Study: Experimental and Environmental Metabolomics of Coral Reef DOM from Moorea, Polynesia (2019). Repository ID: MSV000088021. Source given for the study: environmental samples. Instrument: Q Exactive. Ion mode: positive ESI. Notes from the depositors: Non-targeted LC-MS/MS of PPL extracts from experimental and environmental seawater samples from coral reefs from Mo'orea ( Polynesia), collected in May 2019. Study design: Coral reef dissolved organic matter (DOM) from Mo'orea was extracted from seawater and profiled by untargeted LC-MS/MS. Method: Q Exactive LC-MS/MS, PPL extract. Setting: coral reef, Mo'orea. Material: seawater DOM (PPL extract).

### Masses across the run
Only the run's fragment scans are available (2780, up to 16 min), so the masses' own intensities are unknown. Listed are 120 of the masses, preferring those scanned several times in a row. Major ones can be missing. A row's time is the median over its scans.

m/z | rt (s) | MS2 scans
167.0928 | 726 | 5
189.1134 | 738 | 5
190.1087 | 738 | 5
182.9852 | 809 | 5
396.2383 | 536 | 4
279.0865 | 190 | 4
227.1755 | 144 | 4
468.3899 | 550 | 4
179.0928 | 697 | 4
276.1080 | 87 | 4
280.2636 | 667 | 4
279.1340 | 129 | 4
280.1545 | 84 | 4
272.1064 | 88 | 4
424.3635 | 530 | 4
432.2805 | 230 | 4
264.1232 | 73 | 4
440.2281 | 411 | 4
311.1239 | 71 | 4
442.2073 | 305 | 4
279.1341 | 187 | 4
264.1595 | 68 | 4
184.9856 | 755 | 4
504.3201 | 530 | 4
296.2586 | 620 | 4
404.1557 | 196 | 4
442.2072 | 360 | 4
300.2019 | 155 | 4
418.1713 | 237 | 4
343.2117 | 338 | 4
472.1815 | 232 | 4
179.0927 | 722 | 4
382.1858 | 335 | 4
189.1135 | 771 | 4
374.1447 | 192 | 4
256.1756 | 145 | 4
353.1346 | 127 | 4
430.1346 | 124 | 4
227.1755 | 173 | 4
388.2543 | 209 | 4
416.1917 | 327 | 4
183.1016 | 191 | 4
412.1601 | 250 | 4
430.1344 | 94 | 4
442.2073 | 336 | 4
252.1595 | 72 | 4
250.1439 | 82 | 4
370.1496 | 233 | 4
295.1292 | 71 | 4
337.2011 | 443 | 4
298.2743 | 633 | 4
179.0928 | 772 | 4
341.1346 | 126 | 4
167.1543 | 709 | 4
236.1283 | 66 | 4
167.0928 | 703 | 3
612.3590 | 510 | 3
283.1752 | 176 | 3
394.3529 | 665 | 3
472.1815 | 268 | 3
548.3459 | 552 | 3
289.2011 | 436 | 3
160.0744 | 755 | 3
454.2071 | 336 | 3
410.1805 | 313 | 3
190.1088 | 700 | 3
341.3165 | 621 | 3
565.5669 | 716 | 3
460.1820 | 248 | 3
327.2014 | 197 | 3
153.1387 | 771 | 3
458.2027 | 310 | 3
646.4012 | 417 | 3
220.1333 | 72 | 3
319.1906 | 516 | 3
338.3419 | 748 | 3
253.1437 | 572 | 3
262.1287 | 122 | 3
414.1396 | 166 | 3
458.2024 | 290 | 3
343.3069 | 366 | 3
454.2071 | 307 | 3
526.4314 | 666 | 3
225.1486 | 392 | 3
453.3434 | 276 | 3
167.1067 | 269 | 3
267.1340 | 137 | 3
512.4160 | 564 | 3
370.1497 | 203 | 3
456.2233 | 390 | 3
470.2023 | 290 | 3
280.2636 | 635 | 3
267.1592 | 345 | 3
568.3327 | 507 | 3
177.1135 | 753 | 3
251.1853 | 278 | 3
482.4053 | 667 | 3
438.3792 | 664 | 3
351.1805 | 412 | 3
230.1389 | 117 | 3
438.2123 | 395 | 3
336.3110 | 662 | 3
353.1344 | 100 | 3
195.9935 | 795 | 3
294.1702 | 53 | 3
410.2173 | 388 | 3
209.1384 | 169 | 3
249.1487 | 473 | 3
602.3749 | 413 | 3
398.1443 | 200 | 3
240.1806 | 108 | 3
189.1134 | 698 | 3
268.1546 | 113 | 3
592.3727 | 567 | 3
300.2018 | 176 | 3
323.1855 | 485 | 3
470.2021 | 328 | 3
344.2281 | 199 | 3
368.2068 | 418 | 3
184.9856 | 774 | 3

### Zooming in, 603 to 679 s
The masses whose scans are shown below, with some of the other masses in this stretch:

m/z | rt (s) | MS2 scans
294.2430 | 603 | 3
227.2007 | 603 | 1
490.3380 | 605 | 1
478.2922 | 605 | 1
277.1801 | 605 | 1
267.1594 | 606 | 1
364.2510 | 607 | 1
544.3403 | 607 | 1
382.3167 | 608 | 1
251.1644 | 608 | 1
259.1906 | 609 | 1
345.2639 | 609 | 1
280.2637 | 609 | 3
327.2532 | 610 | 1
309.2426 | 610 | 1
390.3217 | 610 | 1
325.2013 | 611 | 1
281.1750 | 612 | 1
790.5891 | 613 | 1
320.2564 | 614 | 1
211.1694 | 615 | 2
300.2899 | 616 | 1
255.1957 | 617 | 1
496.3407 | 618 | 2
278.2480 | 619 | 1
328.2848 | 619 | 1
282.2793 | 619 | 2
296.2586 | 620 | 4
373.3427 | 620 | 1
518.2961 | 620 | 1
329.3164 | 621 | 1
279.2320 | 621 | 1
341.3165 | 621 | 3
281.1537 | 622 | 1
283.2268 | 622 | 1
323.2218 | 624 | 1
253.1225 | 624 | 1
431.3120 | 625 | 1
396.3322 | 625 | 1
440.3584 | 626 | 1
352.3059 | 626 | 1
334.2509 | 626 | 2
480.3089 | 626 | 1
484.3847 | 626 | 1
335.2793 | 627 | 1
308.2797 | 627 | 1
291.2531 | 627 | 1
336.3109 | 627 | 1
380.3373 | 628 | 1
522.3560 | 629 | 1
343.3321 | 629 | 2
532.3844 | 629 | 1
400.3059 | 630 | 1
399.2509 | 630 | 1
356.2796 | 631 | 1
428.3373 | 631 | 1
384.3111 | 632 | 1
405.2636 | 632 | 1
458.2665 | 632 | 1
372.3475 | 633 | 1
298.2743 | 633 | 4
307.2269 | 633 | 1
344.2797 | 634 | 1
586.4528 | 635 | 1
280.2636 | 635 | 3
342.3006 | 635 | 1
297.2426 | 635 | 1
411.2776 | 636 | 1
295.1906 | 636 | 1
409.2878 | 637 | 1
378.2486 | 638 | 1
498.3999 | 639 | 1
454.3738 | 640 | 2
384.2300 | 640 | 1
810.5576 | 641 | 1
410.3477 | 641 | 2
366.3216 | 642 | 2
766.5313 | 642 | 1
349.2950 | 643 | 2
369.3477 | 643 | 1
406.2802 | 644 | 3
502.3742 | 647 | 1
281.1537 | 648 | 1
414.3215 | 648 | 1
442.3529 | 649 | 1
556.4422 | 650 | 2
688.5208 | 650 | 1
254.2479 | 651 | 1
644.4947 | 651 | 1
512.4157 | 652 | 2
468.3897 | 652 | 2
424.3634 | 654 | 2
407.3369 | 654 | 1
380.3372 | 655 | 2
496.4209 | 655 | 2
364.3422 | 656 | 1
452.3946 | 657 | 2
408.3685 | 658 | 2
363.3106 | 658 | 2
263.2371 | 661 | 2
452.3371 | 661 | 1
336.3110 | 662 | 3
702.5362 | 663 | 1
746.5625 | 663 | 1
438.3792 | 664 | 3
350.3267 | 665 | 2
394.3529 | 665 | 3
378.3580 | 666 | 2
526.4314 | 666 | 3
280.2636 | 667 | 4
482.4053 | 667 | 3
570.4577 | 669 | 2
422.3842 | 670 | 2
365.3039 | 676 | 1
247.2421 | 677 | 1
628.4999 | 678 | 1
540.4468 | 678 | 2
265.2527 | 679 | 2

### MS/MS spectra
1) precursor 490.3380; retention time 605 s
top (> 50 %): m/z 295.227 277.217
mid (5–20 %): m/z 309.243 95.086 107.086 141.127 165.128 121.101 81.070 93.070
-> Tentative composition C25H48NO8+. This ion alone may not settle the call.
Peak assignments: 309.243 C19H33O3+; 295.227 C18H31O3+; 165.128 C11H17O+; 141.127 C9H17O+; 121.101 C9H13+; 107.086 C8H11+; 95.086 C7H11+; 93.070 C7H9+; 81.070 C6H9+

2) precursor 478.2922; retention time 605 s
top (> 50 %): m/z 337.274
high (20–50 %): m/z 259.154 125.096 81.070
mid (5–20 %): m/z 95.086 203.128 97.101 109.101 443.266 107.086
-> Lipid: LPE 18:2 (C23H44NO7P, [M+H]+).
Peak assignments: 337.274 C21H37O3+; 203.128 C10H19O4+; 125.096 C8H13O+; 109.101 C8H13+; 107.086 C8H11+; 97.101 C7H13+; 95.086 C7H11+; 81.070 C6H9+

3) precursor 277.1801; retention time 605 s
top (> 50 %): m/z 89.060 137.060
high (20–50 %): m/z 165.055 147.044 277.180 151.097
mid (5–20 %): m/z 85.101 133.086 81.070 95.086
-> Likely formula C17H24O3 ([M+H]+, ion C17H25O3+).
Peak assignments: 277.180 C17H25O3+ precursor; 165.055 C9H9O3+; 147.044 C9H7O2+; 137.060 C8H9O2+; 95.086 C7H11+; 85.101 C6H13+; 81.070 C6H9+

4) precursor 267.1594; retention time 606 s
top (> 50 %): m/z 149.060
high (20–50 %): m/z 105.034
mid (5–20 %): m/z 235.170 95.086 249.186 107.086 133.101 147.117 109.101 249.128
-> Likely formula C15H22O4 ([M+H]+, ion C15H23O4+).
Chance of each structure for C15H22O4 [M+H]+: 2-(2-butoxyethoxy)ethyl benzoate, CCCCOCCOCCOC(=O)c1ccccc1: 0.26; not listed: 0.74
Peak assignments: 149.060 C9H9O2+; 147.117 C11H15+; 133.101 C10H13+; 109.101 C8H13+; 107.086 C8H11+; 105.034 C7H5O+; 95.086 C7H11+

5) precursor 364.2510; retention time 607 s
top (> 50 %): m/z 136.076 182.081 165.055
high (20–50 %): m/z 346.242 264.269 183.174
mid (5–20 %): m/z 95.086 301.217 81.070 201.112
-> Likely formula C18H37NO4S ([M+H]+, ion C18H38NO4S+). A better scan would help confirm this.
Chance of each structure for C18H37NO4S [M+H]+: CCCCCCCCCCCCCC=CC(O)C(N)CS(=O)(=O)O (in silico): 0.16; not listed: 0.84
Peak assignments: 346.242 C18H36NO3S+ loss of H2O; 264.269 C18H34N+; 201.112 C10H17O4+; 183.174 C12H23O+; 136.076 C8H10NO+; 95.086 C7H11+; 81.070 C6H9+

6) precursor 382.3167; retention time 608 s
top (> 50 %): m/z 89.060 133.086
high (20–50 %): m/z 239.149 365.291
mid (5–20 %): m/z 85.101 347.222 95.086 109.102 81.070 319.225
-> Likely formula C19H40O6 ([M+NH4]+, ion C19H44NO6+). Class: Organooxygen compounds. A better scan would help confirm this.
Peak assignments: 365.291 C19H41O6+ loss of NH3; 239.149 C10H23O6+; 133.086 C6H13O3+; 109.102 C8H13+; 95.086 C7H11+; 89.060 C4H9O2+; 85.101 C6H13+; 81.070 C6H9+

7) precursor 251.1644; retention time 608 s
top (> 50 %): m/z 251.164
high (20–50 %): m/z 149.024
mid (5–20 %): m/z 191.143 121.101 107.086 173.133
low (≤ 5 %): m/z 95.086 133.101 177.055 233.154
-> Likely formula C15H22O3 ([M+H]+, ion C15H23O3+).
Peak assignments: 251.164 C15H23O3+ precursor; 233.154 C15H21O2+ loss of H2O; 191.143 C13H19O+ loss of C2H4O2; 173.133 C13H17+ loss of C2H6O3; 133.101 C10H13+; 121.101 C9H13+; 107.086 C8H11+; 95.086 C7H11+

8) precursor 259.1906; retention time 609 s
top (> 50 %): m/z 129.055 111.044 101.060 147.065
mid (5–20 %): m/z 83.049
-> Likely Mono(2-ethylhexyl) adipate, CCCCC(CC)COC(=O)CCCCC(=O)O or a close isomer (C14H26O4, [M+H]+).
Chance of each structure for C14H26O4 [M+H]+: Mono(2-ethylhexyl) adipate, CCCCC(CC)COC(=O)CCCCC(=O)O: 0.20; Diisobutyl adipate, CC(C)COC(=O)CCCCC(=O)OCC(C)C: 0.04; not listed: 0.76
Peak assignments: 147.065 C6H11O4+; 129.055 C6H9O3+; 111.044 C6H7O2+; 101.060 C5H9O2+; 83.049 C5H7O+

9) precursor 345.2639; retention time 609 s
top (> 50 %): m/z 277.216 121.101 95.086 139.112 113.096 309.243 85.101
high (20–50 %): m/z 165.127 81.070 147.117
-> A weak lead: FA 18:1;O3 methyl ester, C19H36O5, [M+H]+.
Peak assignments: 309.243 C19H33O3+ loss of 2 H2O; 277.216 C18H29O2+; 165.127 C11H17O+; 147.117 C11H15+; 139.112 C9H15O+; 121.101 C9H13+; 113.096 C7H13O+; 95.086 C7H11+; 85.101 C6H13+; 81.070 C6H9+

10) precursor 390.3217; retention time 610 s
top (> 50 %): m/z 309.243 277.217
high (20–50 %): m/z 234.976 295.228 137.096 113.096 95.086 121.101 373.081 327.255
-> Tentative composition C21H44NO5+.
Peak assignments: 309.243 C19H33O3+; 295.228 C18H31O3+; 277.217 C18H29O2+; 137.096 C9H13O+; 121.101 C9H13+; 113.096 C7H13O+; 95.086 C7H11+

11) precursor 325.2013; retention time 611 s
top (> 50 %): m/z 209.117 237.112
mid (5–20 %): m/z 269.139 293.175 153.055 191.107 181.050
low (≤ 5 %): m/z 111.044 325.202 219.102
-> Likely formula C18H28O5 ([M+H]+, ion C18H29O5+).
Peak assignments: 325.202 C18H29O5+ precursor; 293.175 C17H25O4+ loss of CH4O; 269.139 C14H21O5+ loss of C4H8; 237.112 C13H17O4+ loss of C5H12O; 209.117 C12H17O3+; 191.107 C12H15O2+; 181.050 C9H9O4+; 153.055 C8H9O3+; 111.044 C6H7O2+

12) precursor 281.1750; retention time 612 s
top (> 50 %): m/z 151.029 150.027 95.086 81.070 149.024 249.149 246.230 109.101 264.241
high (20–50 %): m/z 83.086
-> Tentative composition C16H25O4+.
Peak assignments: 249.149 C15H21O3+ loss of CH4O; 149.024 C8H5O3+; 109.101 C8H13+; 95.086 C7H11+; 83.086 C6H11+; 81.070 C6H9+

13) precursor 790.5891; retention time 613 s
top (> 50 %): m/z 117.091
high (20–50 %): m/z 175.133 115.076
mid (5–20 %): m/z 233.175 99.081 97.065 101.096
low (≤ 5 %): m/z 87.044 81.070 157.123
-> [M+NH4]+ of C39H80O14, probably CC(O)COC(C)COC(C)COC(C)COC(C)COC(C)COC(C)COC(C)COC(C)COC(C)COC(C)COC(C)COC(C)CO.
Chance of each structure for C39H80O14 [M+NH4]+: CC(O)COC(C)COC(C)COC(C)COC(C)COC(C)COC(C)COC(C)COC(C)COC(C)COC(C)COC(C)COC(C)CO: 0.76; not listed: 0.24
Peak assignments: 233.175 C12H25O4+; 175.133 C9H19O3+; 117.091 C6H13O2+; 115.076 C6H11O2+; 101.096 C6H13O+; 99.081 C6H11O+; 97.065 C6H9O+; 87.044 C4H7O2+

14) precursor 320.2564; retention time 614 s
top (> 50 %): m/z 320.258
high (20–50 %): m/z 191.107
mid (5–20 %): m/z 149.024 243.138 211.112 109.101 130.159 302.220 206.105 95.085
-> Tentative composition C20H34NO2+.
Peak assignments: 320.258 C20H34NO2+ precursor; 191.107 C12H15O2+; 130.159 C8H20N+; 109.101 C8H13+; 95.085 C7H11+

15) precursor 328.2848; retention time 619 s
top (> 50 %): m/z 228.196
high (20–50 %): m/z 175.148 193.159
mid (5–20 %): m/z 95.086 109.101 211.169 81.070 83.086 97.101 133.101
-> The ion is C19H38NO3+. A better scan would help confirm this.
Peak assignments: 228.196 C13H26NO2+; 211.169 C13H23O2+; 175.148 C13H19+; 133.101 C10H13+; 109.101 C8H13+; 97.101 C7H13+; 95.086 C7H11+; 83.086 C6H11+; 81.070 C6H9+

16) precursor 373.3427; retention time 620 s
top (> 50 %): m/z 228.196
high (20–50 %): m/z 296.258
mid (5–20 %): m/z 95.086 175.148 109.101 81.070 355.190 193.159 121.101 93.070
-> Tentative formulas, best first: C21H45N2O3+, score 0.58. Assuming C21H45N2O3+: fragment formulas: 296.258 C18H34NO2+, 228.196 C13H26NO2+, 193.159 C13H21O+, 175.148 C13H19+, 121.101 C9H13+, 109.101 C8H13+, 95.086 C7H11+, 93.070 C7H9+, 81.070 C6H9+.

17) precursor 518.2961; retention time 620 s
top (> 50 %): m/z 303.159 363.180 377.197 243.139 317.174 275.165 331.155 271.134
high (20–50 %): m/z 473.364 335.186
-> Tentative composition C25H44NO10+.

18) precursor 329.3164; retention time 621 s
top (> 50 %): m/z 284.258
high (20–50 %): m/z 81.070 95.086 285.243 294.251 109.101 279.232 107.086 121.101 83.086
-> Precursor loses C2H7N to 284.258. Small ions: 121.101 C9H13+, 109.101 C8H13+, 107.086 C8H11+, 95.086 C7H11+, 83.086 C6H11+, 81.070 C6H9+. Tentative formulas, best first: C19H41N2O2+, score 0.20.

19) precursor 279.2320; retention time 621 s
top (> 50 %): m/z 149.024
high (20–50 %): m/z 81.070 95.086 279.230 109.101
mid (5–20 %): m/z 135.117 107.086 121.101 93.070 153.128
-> The ion is C18H31O2+.
Peak assignments: 279.230 C18H31O2+ precursor; 153.128 C10H17O+; 135.117 C10H15+; 121.101 C9H13+; 109.101 C8H13+; 107.086 C8H11+; 95.086 C7H11+; 93.070 C7H9+; 81.070 C6H9+

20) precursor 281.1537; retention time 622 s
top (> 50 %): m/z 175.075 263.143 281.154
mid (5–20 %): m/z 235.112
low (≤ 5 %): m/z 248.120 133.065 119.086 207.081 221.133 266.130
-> Likely formula C19H20O2 ([M+H]+, ion C19H21O2+).
Peak assignments: 281.154 C19H21O2+ precursor; 263.143 C19H19O+ loss of H2O; 235.112 C17H15O+ loss of C2H6O; 175.075 C11H11O2+

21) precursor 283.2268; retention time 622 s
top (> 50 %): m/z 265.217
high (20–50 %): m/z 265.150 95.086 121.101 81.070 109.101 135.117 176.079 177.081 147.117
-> The ion is C17H31O3+.
Peak assignments: 265.217 C17H29O2+ loss of H2O; 147.117 C11H15+; 135.117 C10H15+; 121.101 C9H13+; 109.101 C8H13+; 95.086 C7H11+; 81.070 C6H9+

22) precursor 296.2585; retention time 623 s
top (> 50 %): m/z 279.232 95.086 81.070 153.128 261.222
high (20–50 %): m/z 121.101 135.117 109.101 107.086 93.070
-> The ion is C18H34NO2+.
Peak assignments: 279.232 C18H31O2+ loss of NH3; 261.222 C18H29O+ loss of H2O + NH3; 153.128 C10H17O+; 135.117 C10H15+; 121.101 C9H13+; 109.101 C8H13+; 107.086 C8H11+; 95.086 C7H11+; 93.070 C7H9+; 81.070 C6H9+

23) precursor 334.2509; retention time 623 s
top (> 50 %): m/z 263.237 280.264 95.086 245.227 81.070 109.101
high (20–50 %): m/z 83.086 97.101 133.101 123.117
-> Small ions: 133.101 C10H13+, 123.117 C9H15+, 109.101 C8H13+, 97.101 C7H13+, 95.086 C7H11+, 83.086 C6H11+, 81.070 C6H9+.

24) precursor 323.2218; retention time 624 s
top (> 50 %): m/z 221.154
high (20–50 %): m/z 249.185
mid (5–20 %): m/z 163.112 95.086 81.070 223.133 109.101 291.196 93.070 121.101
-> The ion is C19H31O4+.
Peak assignments: 291.196 C18H27O3+ loss of CH4O; 249.185 C16H25O2+ loss of C3H6O2; 223.133 C13H19O3+; 221.154 C14H21O2+; 163.112 C11H15O+; 121.101 C9H13+; 109.101 C8H13+; 95.086 C7H11+; 93.070 C7H9+; 81.070 C6H9+

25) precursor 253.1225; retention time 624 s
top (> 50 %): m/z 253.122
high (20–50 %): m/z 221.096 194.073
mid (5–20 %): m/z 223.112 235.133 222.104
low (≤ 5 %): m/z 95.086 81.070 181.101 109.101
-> The ion is C17H17O2+.
Peak assignments: 253.122 C17H17O2+ precursor; 223.112 C16H15O+ loss of CH2O; 222.104 C16H14O+•; 221.096 C16H13O+ loss of CH4O; 194.073 C14H10O+•; 181.101 C14H13+ loss of C3H4O2; 95.086 C7H11+; 81.070 C6H9+

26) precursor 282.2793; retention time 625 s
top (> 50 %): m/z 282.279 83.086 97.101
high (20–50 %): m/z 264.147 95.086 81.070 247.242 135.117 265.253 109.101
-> The ion is C18H36NO+.
Peak assignments: 282.279 C18H36NO+ precursor; 265.253 C18H33O+ loss of NH3; 247.242 C18H31+ loss of H2O + NH3; 135.117 C10H15+; 109.101 C8H13+; 97.101 C7H13+; 95.086 C7H11+; 83.086 C6H11+; 81.070 C6H9+

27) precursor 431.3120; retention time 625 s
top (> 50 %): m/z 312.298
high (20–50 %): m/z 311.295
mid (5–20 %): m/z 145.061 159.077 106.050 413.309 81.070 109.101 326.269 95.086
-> Likely formula C22H42N2O6 ([M+H]+, ion C22H43N2O6+).

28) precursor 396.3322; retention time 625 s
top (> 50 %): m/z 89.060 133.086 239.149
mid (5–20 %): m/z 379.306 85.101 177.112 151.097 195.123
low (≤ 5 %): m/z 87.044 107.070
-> [M+NH4]+ of C20H42O6; a weak lead is 2-[2-[2-[2-(2-decoxyethoxy)ethoxy]ethoxy]ethoxy]ethanol, CCCCCCCCCCOCCOCCOCCOCCOCCO or something close to it.
Peak assignments: 379.306 C20H43O6+ loss of NH3; 239.149 C10H23O6+; 195.123 C8H19O5+; 177.112 C8H17O4+; 151.097 C6H15O4+; 133.086 C6H13O3+; 89.060 C4H9O2+; 85.101 C6H13+

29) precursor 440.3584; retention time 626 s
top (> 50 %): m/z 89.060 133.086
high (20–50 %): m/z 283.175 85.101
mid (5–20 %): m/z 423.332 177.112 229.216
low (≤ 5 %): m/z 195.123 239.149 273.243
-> Likely formula C22H46O7 ([M+NH4]+, ion C22H50NO7+).
Chance of each structure for C22H46O7 [M+NH4]+: CCCCCCCCCCOCCOCCOCCOCCOCCOCCO: 0.45; CC(C)CCCCCCCOCCOCCOCCOCCOCCOCCO: 0.06; not listed: 0.49
Peak assignments: 423.332 C22H47O7+ loss of NH3; 283.175 C12H27O7+; 229.216 C14H29O2+; 177.112 C8H17O4+; 133.086 C6H13O3+; 89.060 C4H9O2+; 85.101 C6H13+

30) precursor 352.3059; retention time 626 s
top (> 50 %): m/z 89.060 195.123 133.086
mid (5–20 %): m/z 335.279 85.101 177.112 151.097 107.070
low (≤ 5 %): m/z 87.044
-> Likely formula C18H38O5 ([M+NH4]+, ion C18H42NO5+).
Chance of each structure for C18H38O5 [M+NH4]+: 2-[2-[2-(2-decoxyethoxy)ethoxy]ethoxy]ethanol, CCCCCCCCCCOCCOCCOCCOCCO: 0.37; 2-[2-[2-[2-(8-methylnonoxy)ethoxy]ethoxy]ethoxy]ethanol, CC(C)CCCCCCCOCCOCCOCCOCCO: 0.05; not listed: 0.58
Peak assignments: 335.279 C18H39O5+ loss of NH3; 195.123 C8H19O5+; 151.097 C6H15O4+; 107.070 C4H11O3+; 85.101 C6H13+

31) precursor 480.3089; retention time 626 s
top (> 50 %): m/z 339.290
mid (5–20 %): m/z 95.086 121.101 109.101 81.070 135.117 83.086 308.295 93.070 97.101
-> Lipid: LPE 18:1 (C23H46NO7P, [M+H]+). Double-bond position and branching are not determined.
Peak assignments: 339.290 C21H39O3+; 308.295 C20H38NO+; 135.117 C10H15+; 121.101 C9H13+; 109.101 C8H13+; 97.101 C7H13+; 95.086 C7H11+; 93.070 C7H9+; 83.086 C6H11+; 81.070 C6H9+

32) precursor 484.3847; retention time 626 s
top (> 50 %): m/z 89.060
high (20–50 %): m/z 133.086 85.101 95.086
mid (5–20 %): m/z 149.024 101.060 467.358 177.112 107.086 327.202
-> Likely formula C24H50O8 ([M+NH4]+, ion C24H54NO8+). Class: Organooxygen compounds.
Chance of each structure for C24H50O8 [M+NH4]+: CCCCCCCCCCOCCOCCOCCOCCOCCOCCOCCO: 0.50; not listed: 0.50
Peak assignments: 467.358 C24H51O8+ loss of NH3; 327.202 C14H31O8+; 177.112 C8H17O4+; 133.086 C6H13O3+; 107.086 C8H11+; 101.060 C5H9O2+; 95.086 C7H11+; 89.060 C4H9O2+; 85.101 C6H13+

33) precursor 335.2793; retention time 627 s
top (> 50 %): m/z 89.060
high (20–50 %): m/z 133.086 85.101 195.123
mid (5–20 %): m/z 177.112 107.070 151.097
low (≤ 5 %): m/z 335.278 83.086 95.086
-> Elutes with scan 30, and together they fit one molecule, C18H38O5, as [M+NH4]+ there and [M+H]+ here. So this ion is probably C18H39O5+.
Peak assignments: 335.278 C18H39O5+ precursor; 195.123 C8H19O5+; 151.097 C6H15O4+; 107.070 C4H11O3+; 85.101 C6H13+; 83.086 C6H11+

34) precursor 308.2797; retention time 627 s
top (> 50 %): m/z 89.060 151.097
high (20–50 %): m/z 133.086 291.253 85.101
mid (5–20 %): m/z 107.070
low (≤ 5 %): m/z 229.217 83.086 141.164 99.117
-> [M+NH4]+ of C16H34O4; a weak lead is 2-[2-(2-decoxyethoxy)ethoxy]ethanol, CCCCCCCCCCOCCOCCOCCO or something close to it.
Peak assignments: 291.253 C16H35O4+ loss of NH3; 151.097 C6H15O4+; 107.070 C4H11O3+; 85.101 C6H13+

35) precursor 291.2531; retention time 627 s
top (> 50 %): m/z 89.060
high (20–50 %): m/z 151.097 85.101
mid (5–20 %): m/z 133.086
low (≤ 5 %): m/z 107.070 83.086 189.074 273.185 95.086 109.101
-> Appears at about the same time as scan 34, and the two masses fit one molecule, C16H34O4, as [M+NH4]+ there and [M+H]+ here. The ion is then C16H35O4+.
Peak assignments: 151.097 C6H15O4+; 107.070 C4H11O3+; 85.101 C6H13+

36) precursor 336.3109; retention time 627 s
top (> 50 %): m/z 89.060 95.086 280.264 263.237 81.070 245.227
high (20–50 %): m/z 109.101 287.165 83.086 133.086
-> Likely formula C18H38O4 ([M+NH4]+, ion C18H42NO4+).
Peak assignments: 109.101 C8H13+; 95.086 C7H11+; 83.086 C6H11+; 81.070 C6H9+

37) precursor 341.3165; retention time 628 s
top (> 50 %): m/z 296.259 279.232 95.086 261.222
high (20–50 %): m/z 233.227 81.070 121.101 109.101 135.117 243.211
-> Tentative composition C20H41N2O2+. This ion alone may not settle the call.
Peak assignments: 296.259 C18H34NO2+ loss of C2H7N; 233.227 C17H29+; 135.117 C10H15+; 121.101 C9H13+; 109.101 C8H13+; 95.086 C7H11+; 81.070 C6H9+

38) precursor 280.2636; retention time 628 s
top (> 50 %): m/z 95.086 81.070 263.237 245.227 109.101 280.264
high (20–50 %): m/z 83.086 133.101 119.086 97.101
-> The ion is C18H34NO+. Class: Fatty Acyls.
Peak assignments: 280.264 C18H34NO+ precursor; 263.237 C18H31O+ loss of NH3; 245.227 C18H29+ loss of H2O + NH3; 133.101 C10H13+; 119.086 C9H11+; 109.101 C8H13+; 97.101 C7H13+; 95.086 C7H11+; 83.086 C6H11+; 81.070 C6H9+

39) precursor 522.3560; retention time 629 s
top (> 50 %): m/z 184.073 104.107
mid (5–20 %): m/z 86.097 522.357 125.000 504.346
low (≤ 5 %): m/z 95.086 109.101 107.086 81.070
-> lysophosphatidylcholine; LPC 18:1; C26H52NO7P; [M+H]+.
Peak assignments: 522.357 C26H53NO7P+ precursor; 504.346 C26H51NO6P+ loss of H2O; 184.073 C5H15NO4P+; 125.000 C2H6O4P+; 104.107 C5H14NO+; 86.097 C5H12N+

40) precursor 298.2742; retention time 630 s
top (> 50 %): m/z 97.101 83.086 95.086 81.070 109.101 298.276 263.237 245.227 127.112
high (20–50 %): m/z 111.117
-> The ion is C18H36NO2+.
Peak assignments: 298.276 C18H36NO2+ precursor; 263.237 C18H31O+ loss of H2O + NH3; 245.227 C18H29+ loss of 2 H2O + NH3; 127.112 C8H15O+; 111.117 C8H15+; 109.101 C8H13+; 97.101 C7H13+; 95.086 C7H11+; 83.086 C6H11+; 81.070 C6H9+

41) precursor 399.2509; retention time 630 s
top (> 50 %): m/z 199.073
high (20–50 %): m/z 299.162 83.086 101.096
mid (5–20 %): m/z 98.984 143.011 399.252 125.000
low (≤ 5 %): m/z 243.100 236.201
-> [M+H]+, C18H39O7P, CCCCOCCOP(=O)(OCCOCCCC)OCCOCCCC, Tri(butoxyethyl)phosphate [level 2].
Peak assignments: 399.252 C18H40O7P+ precursor; 299.162 C12H28O6P+ (piece *OP(=O)(OCCOCCCC)OCCOCCCC); 243.100 C8H20O6P+; 199.073 C6H16O5P+; 143.011 C2H8O5P+; 125.000 C2H6O4P+; 101.096 C6H13O+ (piece *CCOCCCC); 98.984 H4O4P+; 83.086 C6H11+

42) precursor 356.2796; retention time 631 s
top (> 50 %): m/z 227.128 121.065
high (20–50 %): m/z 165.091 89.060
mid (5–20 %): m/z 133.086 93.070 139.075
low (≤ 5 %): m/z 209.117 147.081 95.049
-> The ion is C20H38NO4+.
Peak assignments: 227.128 C12H19O4+; 165.091 C10H13O2+; 139.075 C8H11O2+; 121.065 C8H9O+; 93.070 C7H9+

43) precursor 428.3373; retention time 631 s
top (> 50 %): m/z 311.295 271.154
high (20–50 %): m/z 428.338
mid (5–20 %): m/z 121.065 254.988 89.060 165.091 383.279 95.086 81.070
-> The ion is C24H46NO5+.
Peak assignments: 428.338 C24H46NO5+ precursor; 383.279 C22H39O5+ loss of C2H7N; 311.295 C20H39O2+; 271.154 C14H23O5+; 165.091 C10H13O2+; 121.065 C8H9O+; 95.086 C7H11+; 81.070 C6H9+

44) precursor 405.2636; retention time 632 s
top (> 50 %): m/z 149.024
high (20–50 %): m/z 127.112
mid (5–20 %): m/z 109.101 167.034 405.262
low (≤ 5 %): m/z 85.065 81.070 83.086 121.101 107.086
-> Likely formula C24H36O5 ([M+H]+, ion C24H37O5+).
Chance of each structure for C24H36O5 [M+H]+: 2-O-octanoyl 1-O-octyl benzene-1,2-dicarboxylate, CCCCCCCCOC(=O)c1ccccc1C(=O)OC(=O)CCCCCCC: 0.07; CCCCC(CC)COC(=O)c1ccccc1C(=O)OCC(CC)CCC(C)=O (in silico): 0.05; CCCCCCCCOC(=O)c1ccccc1C(=O)OCCCCCCCC=O (in silico): 0.03; not listed: 0.85
Peak assignments: 405.262 C24H37O5+ precursor; 167.034 C8H7O4+; 149.024 C8H5O3+; 127.112 C8H15O+; 109.101 C8H13+

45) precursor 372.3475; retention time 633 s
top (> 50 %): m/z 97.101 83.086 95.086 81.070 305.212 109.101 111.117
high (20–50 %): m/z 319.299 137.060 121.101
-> The ion is C22H46NO3+.
Peak assignments: 319.299 C22H39O+ loss of 2 H2O + NH3; 121.101 C9H13+; 111.117 C8H15+; 109.101 C8H13+; 97.101 C7H13+; 95.086 C7H11+; 83.086 C6H11+; 81.070 C6H9+

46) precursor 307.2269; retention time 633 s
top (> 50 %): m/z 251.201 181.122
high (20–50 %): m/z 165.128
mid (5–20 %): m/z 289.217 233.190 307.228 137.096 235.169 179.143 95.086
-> The ion is C19H31O3+.
Peak assignments: 307.228 C19H31O3+ precursor; 289.217 C19H29O2+ loss of H2O; 251.201 C16H27O2+ loss of C3H4O; 235.169 C15H23O2+ loss of C4H8O; 233.190 C16H25O+ loss of C3H6O2; 181.122 C11H17O2+; 179.143 C12H19O+; 165.128 C11H17O+; 137.096 C9H13O+; 95.086 C7H11+

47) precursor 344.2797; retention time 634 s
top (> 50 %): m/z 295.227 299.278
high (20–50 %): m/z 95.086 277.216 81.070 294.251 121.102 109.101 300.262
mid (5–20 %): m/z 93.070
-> Likely formula C19H34O4 ([M+NH4]+, ion C19H38NO4+).
Peak assignments: 295.227 C18H31O3+; 277.216 C18H29O2+; 121.102 C9H13+; 109.101 C8H13+; 95.086 C7H11+; 93.070 C7H9+; 81.070 C6H9+

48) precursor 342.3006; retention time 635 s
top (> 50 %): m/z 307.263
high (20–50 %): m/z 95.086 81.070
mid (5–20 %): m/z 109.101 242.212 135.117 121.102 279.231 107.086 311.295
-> Likely formula C20H36O3 ([M+NH4]+, ion C20H40NO3+).
Peak assignments: 307.263 C20H35O2+ loss of H2O + NH3; 242.212 C14H28NO2+; 135.117 C10H15+; 121.102 C9H13+; 109.101 C8H13+; 107.086 C8H11+; 95.086 C7H11+; 81.070 C6H9+

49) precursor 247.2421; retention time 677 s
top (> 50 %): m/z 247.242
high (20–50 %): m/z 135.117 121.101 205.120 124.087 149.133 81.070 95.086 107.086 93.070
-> The ion is C18H31+. May be an in-source fragment.
Peak assignments: 247.242 C18H31+ precursor; 149.133 C11H17+ loss of C7H14; 135.117 C10H15+; 121.101 C9H13+; 107.086 C8H11+; 95.086 C7H11+; 93.070 C7H9+; 81.070 C6H9+

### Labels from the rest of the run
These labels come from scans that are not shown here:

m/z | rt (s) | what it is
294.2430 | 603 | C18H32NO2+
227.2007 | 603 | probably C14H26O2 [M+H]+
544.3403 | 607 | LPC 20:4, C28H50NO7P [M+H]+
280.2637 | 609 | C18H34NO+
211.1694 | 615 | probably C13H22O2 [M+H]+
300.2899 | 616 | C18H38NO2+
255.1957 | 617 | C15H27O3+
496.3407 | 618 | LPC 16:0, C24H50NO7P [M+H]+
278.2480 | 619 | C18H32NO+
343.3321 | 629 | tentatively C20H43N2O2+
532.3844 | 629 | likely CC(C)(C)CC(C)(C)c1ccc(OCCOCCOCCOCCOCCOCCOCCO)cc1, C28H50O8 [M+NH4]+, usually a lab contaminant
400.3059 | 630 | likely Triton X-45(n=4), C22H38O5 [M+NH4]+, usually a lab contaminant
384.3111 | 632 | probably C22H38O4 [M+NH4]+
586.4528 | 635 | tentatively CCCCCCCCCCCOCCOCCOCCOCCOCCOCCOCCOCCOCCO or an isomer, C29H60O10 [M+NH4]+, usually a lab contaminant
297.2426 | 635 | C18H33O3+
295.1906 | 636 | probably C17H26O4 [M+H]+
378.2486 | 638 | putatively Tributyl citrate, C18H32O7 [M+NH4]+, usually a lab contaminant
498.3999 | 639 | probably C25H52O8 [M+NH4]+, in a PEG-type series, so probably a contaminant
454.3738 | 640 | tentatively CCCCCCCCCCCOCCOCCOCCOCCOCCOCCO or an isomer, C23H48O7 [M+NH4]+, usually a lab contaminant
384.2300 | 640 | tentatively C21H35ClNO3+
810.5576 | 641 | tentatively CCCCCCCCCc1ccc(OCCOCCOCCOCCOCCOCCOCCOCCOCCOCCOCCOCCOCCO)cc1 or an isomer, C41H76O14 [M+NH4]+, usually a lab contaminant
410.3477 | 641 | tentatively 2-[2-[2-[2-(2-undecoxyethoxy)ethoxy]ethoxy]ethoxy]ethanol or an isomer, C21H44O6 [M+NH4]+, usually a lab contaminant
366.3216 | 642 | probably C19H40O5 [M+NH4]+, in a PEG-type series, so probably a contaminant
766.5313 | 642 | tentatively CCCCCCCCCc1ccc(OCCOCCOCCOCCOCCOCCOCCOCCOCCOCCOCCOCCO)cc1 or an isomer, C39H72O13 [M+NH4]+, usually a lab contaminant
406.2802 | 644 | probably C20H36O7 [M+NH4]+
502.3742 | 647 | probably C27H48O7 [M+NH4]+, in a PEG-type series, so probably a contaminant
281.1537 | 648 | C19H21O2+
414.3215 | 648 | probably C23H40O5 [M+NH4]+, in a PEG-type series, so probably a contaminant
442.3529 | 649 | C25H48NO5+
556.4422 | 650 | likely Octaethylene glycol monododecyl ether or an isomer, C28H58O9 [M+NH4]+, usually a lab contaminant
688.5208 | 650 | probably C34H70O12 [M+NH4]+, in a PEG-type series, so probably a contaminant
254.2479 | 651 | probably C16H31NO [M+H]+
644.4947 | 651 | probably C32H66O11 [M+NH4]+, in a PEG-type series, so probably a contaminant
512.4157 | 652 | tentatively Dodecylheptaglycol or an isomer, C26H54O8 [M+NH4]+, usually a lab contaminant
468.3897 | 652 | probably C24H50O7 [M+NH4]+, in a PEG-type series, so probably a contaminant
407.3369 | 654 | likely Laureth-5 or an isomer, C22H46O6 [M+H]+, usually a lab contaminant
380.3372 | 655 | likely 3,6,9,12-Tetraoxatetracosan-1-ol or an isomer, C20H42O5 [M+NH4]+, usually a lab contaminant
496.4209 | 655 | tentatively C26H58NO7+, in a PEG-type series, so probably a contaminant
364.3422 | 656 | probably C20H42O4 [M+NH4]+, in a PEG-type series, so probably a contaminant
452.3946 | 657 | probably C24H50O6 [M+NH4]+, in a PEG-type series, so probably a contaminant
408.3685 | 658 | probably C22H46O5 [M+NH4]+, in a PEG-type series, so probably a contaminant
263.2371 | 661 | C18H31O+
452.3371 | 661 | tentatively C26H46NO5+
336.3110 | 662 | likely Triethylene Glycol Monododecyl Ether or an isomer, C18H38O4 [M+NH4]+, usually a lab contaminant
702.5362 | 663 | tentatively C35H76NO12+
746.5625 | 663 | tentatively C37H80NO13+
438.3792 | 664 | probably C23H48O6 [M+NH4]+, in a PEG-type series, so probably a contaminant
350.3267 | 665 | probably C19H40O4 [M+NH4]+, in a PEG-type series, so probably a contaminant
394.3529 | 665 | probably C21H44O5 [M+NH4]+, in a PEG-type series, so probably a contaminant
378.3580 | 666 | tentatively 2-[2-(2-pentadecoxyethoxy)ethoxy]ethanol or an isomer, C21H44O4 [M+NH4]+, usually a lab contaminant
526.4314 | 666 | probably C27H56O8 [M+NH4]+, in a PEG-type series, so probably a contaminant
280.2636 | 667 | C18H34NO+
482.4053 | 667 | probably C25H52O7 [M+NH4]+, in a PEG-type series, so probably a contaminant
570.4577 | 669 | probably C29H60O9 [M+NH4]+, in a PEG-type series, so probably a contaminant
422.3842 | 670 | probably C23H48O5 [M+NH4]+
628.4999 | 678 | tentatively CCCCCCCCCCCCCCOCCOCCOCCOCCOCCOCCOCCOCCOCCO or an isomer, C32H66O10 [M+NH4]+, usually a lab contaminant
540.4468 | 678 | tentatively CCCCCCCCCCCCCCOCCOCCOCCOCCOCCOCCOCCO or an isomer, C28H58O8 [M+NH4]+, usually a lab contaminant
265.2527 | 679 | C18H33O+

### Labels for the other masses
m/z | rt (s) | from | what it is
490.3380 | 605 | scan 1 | tentatively C25H48NO8+
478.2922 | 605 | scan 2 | LPE 18:2, C23H44NO7P [M+H]+
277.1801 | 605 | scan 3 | probably C17H24O3 [M+H]+
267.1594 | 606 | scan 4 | probably C15H22O4 [M+H]+
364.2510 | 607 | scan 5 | probably C18H37NO4S [M+H]+
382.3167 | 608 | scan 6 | probably C19H40O6 [M+NH4]+
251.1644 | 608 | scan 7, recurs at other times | probably C15H22O3 [M+H]+ (perhaps background, or a peak's tail)
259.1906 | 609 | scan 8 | likely Mono(2-ethylhexyl) adipate or an isomer, C14H26O4 [M+H]+, usually a lab contaminant
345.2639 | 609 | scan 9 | tentatively FA 18:1;O3 methyl ester, C19H36O5 [M+H]+
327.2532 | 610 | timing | probably [M+H-H2O]+ of the molecule that gives 345.2639 (tentatively FA 18:1;O3 methyl ester)
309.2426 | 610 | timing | probably [M+H-2H2O]+ of the molecule that gives 345.2639 (tentatively FA 18:1;O3 methyl ester)
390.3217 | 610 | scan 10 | tentatively C21H44NO5+
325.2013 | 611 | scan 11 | probably C18H28O5 [M+H]+
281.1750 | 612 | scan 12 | tentatively C16H25O4+
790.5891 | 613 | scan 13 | likely CC(O)COC(C)COC(C)COC(C)COC(C)COC(C)COC(C)COC(C)COC(C)COC(C)COC(C)COC(C)COC(C)CO, C39H80O14 [M+NH4]+, usually a lab contaminant
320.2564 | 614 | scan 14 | tentatively C20H34NO2+
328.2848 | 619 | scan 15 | probably C19H38NO3+
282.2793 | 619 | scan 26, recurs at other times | C18H36NO+ (perhaps background, or a peak's tail)
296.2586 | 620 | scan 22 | C18H34NO2+
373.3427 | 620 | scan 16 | unknown
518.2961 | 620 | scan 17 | tentatively C25H44NO10+
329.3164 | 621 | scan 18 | unknown
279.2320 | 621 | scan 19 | C18H31O2+
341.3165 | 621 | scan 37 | tentatively C20H41N2O2+
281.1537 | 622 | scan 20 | probably C19H20O2 [M+H]+
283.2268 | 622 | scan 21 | C17H31O3+
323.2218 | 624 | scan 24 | C19H31O4+
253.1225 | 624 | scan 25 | C17H17O2+
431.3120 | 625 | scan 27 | probably C22H42N2O6 [M+H]+
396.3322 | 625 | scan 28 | tentatively 2-[2-[2-[2-(2-decoxyethoxy)ethoxy]ethoxy]ethoxy]ethanol or an isomer, C20H42O6 [M+NH4]+, usually a lab contaminant
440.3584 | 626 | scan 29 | probably C22H46O7 [M+NH4]+, in a PEG-type series, so probably a contaminant
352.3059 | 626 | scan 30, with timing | probably [M+NH4]+ of the molecule that gives 335.2793 (C18H38O5)
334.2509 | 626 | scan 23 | unknown
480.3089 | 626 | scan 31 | LPE 18:1, C23H46NO7P [M+H]+
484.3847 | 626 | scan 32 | probably C24H50O8 [M+NH4]+, in a PEG-type series, so probably a contaminant
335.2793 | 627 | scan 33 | probably C18H38O5 [M+H]+
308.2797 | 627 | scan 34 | tentatively 2-[2-(2-decoxyethoxy)ethoxy]ethanol or an isomer, C16H34O4 [M+NH4]+, usually a lab contaminant
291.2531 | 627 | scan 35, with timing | probably [M+H]+ of the molecule that gives 308.2797 (tentatively 2-[2-(2-decoxyethoxy)ethoxy]ethanol or an isomer), usually a lab contaminant
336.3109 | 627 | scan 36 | probably C18H38O4 [M+NH4]+, in a PEG-type series, so probably a contaminant
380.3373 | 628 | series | likely a PEG-type polymer or detergent, one of a series with steps of C2H4O
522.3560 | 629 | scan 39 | LPC 18:1, C26H52NO7P [M+H]+
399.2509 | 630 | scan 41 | putatively Tri(butoxyethyl)phosphate, C18H39O7P [M+H]+, usually a lab contaminant
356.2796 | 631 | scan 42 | C20H38NO4+, in a PEG-type series, so probably a contaminant
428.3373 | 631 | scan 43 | C24H46NO5+
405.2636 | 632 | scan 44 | probably C24H36O5 [M+H]+
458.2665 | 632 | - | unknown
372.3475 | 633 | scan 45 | C22H46NO3+
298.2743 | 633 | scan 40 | C18H36NO2+
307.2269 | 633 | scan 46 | C19H31O3+
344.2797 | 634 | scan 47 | probably C19H34O4 [M+NH4]+
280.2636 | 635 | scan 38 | C18H34NO+
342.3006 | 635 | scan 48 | probably C20H36O3 [M+NH4]+
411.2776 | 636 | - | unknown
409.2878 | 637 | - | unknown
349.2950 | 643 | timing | probably [M+H]+ of the molecule that gives 366.3216 (C19H40O5), in a PEG-type series, so probably a contaminant
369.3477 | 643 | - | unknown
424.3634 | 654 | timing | probably [M+NH4]+ of the molecule that gives 407.3369 (likely Laureth-5 or an isomer), usually a lab contaminant
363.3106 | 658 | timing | probably [M+H]+ of the molecule that gives 380.3372 (likely 3,6,9,12-Tetraoxatetracosan-1-ol or an isomer), usually a lab contaminant
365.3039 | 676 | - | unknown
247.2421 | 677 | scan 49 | C18H31+

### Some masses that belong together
- At 609 s, 3 masses probably come from one molecule, tentatively FA 18:1;O3 methyl ester (C19H36O5): 345.2639 [M+H]+, 327.2532 [M+H-H2O]+ and 309.2426 [M+H-2H2O]+.
- At 627 s, 2 masses probably come from one molecule, C18H38O5: 335.2793 [M+H]+ and 352.3059 [M+NH4]+.
- At 627 s, 2 masses probably come from one molecule, tentatively 2-[2-(2-decoxyethoxy)ethoxy]ethanol or an isomer (C16H34O4), usually a lab contaminant: 308.2797 [M+NH4]+ and 291.2531 [M+H]+.
- At 642 s, 2 masses probably come from one molecule, C19H40O5, in a PEG-type series, so probably a contaminant: 366.3216 [M+NH4]+ and 349.2950 [M+H]+.
- At 654 s, 2 masses probably come from one molecule, likely Laureth-5 or an isomer (C22H46O6), usually a lab contaminant: 407.3369 [M+H]+ and 424.3634 [M+NH4]+.
- At 655 s, 2 masses probably come from one molecule, likely 3,6,9,12-Tetraoxatetracosan-1-ol or an isomer (C20H42O5), usually a lab contaminant: 380.3372 [M+NH4]+ and 363.3106 [M+H]+.